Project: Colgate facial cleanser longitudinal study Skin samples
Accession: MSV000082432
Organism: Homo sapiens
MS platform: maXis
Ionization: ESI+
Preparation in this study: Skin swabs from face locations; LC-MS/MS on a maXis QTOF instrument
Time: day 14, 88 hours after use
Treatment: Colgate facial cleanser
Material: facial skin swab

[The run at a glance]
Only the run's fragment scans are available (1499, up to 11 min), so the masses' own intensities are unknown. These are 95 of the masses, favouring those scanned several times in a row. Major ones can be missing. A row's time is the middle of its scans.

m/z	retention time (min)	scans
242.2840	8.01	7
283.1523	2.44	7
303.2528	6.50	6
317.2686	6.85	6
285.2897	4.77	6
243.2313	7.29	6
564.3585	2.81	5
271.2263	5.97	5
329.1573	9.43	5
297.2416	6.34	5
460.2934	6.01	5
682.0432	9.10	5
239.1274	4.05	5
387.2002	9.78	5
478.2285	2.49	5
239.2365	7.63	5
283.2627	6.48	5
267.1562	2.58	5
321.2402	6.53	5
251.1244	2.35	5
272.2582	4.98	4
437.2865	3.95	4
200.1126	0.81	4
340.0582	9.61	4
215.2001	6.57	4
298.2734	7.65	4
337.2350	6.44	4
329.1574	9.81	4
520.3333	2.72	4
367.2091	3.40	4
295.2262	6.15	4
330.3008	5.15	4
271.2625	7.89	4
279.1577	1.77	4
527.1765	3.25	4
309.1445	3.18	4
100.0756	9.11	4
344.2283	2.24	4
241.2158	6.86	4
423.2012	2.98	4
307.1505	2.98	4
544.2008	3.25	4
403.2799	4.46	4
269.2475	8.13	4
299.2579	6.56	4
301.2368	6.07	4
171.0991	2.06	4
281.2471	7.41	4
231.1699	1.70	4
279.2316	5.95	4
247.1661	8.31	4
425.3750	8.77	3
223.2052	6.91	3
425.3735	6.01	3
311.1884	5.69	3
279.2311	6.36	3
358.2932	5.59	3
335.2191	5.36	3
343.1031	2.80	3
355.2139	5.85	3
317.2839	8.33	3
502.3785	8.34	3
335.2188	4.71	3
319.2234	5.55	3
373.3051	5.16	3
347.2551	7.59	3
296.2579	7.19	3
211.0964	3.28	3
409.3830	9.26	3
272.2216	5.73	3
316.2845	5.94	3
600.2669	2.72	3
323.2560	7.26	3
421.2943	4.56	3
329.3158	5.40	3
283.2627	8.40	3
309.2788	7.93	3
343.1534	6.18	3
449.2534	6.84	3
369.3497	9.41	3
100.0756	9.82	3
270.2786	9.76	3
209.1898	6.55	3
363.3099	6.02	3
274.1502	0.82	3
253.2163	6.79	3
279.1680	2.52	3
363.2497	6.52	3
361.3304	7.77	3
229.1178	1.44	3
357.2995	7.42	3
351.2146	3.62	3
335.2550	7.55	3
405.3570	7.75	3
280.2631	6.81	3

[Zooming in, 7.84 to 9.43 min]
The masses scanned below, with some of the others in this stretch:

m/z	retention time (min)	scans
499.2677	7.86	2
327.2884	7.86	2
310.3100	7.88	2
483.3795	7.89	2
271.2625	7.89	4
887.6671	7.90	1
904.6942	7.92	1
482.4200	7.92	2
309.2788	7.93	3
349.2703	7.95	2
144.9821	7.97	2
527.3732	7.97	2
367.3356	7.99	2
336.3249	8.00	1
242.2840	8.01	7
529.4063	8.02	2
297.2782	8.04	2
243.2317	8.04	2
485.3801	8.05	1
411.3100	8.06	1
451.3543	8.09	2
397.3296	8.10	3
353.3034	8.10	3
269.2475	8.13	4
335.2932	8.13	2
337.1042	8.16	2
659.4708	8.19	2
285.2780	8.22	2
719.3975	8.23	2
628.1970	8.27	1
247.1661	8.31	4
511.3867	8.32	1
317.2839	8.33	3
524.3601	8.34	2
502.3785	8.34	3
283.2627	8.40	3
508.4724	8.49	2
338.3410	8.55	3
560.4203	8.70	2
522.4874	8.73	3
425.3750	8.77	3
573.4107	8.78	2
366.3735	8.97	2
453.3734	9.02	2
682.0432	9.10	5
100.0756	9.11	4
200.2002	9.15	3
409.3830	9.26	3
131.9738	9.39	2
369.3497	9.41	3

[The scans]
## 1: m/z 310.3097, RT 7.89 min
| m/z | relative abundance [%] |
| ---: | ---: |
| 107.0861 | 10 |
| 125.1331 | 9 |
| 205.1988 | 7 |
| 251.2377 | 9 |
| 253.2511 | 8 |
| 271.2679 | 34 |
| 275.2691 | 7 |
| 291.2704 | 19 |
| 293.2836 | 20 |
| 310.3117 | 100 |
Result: Tentative composition C20H40NO+.

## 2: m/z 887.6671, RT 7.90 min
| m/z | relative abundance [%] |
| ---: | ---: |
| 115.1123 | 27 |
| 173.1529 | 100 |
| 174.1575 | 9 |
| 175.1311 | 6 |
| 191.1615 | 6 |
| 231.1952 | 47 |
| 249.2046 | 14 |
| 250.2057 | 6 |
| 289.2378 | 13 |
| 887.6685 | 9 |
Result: Tentative composition C46H95O15+. Class: Organooxygen compounds.
Ranked candidates for C46H94O15 [M+H]+:
CCCCOCC(C)OCC(C)OCC(C)OCC(C)OCC(C)OCC(C)OCC(C)OCC(C)OCC(C)OCC(C)OCC(C)OCC(C)OCC(C)OCC(C)O: 37%
CCCCOC(C)COC(C)COC(C)COC(C)COC(C)COC(C)COC(C)COC(C)COC(C)COC(C)COC(C)COC(C)COC(C)COC(C)CO: 14%
other: 49%
Peak assignments:
115.1123 = C7H15O+
173.1529 = C10H21O2+
231.1952 = C13H27O3+
249.2046 = C13H29O4+
289.2378 = C16H33O4+
887.6685 = C46H95O15+ (precursor)

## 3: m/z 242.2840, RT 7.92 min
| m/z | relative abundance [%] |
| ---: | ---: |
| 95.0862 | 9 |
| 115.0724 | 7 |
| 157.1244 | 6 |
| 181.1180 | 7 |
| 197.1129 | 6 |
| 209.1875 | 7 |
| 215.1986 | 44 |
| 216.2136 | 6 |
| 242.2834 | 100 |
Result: Tentative composition C16H36N+.

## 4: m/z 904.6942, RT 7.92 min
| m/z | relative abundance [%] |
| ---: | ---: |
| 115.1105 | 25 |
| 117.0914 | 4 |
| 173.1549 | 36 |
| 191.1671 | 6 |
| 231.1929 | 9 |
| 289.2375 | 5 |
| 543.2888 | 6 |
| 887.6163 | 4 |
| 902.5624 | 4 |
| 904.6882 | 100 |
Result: Tentative composition C46H98NO15+. Another ion of the same compound would help confirm this.

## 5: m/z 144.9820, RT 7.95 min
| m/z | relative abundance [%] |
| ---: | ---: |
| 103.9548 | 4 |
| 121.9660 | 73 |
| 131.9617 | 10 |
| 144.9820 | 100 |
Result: Reads as inorganic or metal-containing ion.

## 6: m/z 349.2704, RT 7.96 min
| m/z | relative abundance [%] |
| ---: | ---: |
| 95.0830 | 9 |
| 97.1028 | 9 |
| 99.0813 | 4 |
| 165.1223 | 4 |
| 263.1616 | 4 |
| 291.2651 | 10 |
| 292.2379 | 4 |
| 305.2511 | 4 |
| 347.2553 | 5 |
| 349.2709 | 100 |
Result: Tentative composition C22H37O3+. A better scan would help confirm this.

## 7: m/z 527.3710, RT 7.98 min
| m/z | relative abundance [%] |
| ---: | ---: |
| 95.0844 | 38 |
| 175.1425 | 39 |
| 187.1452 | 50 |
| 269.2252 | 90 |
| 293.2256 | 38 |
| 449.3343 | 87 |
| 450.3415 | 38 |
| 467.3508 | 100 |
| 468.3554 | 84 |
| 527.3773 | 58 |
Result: Neutral losses: C2H4O2 to 467.3508. No formula scored well. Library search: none.

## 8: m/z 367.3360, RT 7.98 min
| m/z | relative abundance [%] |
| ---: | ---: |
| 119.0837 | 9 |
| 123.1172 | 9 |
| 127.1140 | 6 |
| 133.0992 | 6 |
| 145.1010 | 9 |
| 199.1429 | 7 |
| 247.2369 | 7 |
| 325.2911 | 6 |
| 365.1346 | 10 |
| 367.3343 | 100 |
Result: Ion formula C27H43+; adduct and structure open. A better scan would help confirm this.

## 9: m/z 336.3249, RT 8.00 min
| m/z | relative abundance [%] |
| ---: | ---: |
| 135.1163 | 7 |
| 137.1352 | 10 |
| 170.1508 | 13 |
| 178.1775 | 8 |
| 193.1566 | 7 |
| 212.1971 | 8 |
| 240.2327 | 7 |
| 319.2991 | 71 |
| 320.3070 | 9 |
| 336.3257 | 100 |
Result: Tentative composition C22H42NO+.
Peak assignments:
135.1163 = C10H15+
240.2327 = C15H30NO+
319.2991 = C22H39O+
336.3257 = C22H42NO+ (precursor)

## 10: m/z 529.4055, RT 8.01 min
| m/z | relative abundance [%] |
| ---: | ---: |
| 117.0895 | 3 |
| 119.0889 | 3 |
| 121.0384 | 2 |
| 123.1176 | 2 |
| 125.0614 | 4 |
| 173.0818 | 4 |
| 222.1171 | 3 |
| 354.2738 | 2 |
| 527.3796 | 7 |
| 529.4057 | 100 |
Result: Tentative composition C28H58NaO7+. Another ion of the same compound would help confirm this.

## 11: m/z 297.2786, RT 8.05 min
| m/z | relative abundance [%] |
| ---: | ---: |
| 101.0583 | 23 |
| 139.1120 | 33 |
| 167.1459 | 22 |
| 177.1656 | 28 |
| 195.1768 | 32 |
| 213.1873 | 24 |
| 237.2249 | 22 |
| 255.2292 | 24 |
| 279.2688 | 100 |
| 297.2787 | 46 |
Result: A weak lead: FA 19:1, C19H36O2, [M+H]+. Much of the strong signal is not assigned to this ion.

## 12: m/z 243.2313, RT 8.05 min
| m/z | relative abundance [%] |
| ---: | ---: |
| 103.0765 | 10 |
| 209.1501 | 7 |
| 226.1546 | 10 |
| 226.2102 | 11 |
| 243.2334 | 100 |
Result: Likely formula C15H30O2 ([M+H]+, ion C15H31O2+).

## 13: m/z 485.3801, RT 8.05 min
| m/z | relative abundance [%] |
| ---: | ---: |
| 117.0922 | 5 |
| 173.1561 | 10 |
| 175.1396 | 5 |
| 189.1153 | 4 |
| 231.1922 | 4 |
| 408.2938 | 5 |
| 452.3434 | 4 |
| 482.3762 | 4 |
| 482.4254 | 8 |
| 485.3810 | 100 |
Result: Tentative composition C26H54NaO6+. Another ion of the same compound would help confirm this.

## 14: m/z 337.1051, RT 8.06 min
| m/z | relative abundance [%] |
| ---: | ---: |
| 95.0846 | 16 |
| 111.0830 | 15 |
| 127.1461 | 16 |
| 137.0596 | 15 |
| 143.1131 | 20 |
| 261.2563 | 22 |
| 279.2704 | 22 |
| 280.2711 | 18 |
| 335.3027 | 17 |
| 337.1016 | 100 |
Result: Tentative composition C18H18NaO5+. A better scan would help confirm this. Much of the strong signal is not assigned to this ion.

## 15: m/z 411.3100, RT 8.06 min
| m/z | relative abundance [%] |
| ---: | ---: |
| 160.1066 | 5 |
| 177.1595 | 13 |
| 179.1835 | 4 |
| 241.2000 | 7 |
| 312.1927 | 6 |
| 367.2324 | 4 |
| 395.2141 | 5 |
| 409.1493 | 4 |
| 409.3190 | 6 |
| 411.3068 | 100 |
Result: Tentative composition C24H43O5+. A better scan would help confirm this.

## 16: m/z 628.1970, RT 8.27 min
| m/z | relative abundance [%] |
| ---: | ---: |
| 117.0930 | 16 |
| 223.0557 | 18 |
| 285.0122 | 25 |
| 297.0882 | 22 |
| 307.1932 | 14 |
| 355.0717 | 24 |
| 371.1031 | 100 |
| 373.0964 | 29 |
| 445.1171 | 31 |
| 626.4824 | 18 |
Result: Reads as siloxane background ion. A better scan would help confirm this.

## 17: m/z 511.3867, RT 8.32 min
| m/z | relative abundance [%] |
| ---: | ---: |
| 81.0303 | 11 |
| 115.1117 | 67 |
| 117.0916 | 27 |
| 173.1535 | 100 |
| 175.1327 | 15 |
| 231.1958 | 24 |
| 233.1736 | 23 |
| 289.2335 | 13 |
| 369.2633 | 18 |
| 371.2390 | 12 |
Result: Small ions: 117.0916 C6H13O2+. No formula scored well. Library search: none.

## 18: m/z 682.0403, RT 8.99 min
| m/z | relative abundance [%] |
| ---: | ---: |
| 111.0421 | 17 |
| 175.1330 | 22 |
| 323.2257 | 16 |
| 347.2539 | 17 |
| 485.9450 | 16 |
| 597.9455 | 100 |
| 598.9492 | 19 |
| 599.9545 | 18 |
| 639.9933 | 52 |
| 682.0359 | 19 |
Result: Neutral losses: C3H6 to 639.9933. No formula scored well. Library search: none.

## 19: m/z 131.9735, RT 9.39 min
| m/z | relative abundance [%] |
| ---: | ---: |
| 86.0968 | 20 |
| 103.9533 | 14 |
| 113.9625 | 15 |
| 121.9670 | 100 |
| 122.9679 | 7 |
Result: Reads as inorganic or metal-containing ion.

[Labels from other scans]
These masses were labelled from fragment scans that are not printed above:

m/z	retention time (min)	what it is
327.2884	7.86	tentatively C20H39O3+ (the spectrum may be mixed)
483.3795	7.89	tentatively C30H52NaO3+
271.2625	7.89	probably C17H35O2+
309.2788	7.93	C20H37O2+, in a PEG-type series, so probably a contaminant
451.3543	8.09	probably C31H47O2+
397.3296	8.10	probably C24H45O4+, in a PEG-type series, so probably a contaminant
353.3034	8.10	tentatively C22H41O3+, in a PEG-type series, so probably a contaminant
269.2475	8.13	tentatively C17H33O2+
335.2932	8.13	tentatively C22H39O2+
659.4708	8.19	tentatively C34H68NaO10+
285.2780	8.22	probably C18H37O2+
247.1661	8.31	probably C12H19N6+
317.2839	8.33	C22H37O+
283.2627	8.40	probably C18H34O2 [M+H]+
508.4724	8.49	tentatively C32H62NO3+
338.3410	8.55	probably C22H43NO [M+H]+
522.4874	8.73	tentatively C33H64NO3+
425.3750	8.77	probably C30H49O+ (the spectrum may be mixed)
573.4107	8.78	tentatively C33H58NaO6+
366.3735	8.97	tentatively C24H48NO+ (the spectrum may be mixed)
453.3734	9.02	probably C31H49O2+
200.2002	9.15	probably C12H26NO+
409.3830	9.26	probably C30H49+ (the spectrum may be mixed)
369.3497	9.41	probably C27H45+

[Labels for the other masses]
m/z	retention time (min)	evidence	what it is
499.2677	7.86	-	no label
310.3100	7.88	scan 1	tentatively C20H40NO+
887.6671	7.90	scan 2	tentatively C46H95O15+
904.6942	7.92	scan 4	tentatively C46H98NO15+
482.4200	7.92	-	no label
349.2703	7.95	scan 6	tentatively C22H37O3+
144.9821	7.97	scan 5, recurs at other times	probably an inorganic or metal-containing ion (perhaps background, or a peak's tail)
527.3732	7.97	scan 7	no label
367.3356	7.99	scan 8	probably C27H43+
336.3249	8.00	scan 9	tentatively C22H42NO+
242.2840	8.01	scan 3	tentatively C16H36N+
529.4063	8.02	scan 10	tentatively C28H58NaO7+, in a PEG-type series, so probably a contaminant
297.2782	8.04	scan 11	tentatively FA 19:1, C19H36O2 [M+H]+ (the spectrum may be mixed)
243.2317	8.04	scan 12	probably C15H30O2 [M+H]+
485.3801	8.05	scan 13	tentatively C26H54NaO6+, in a PEG-type series, so probably a contaminant
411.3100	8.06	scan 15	tentatively C24H43O5+
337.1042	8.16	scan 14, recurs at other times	tentatively C18H18NaO5+ (the spectrum may be mixed) (perhaps background, or a peak's tail)
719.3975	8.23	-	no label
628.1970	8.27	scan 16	probably a siloxane background ion
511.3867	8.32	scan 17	no label
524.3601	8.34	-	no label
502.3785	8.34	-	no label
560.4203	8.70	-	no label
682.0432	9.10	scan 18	no label
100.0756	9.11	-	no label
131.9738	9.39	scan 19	probably an inorganic or metal-containing ion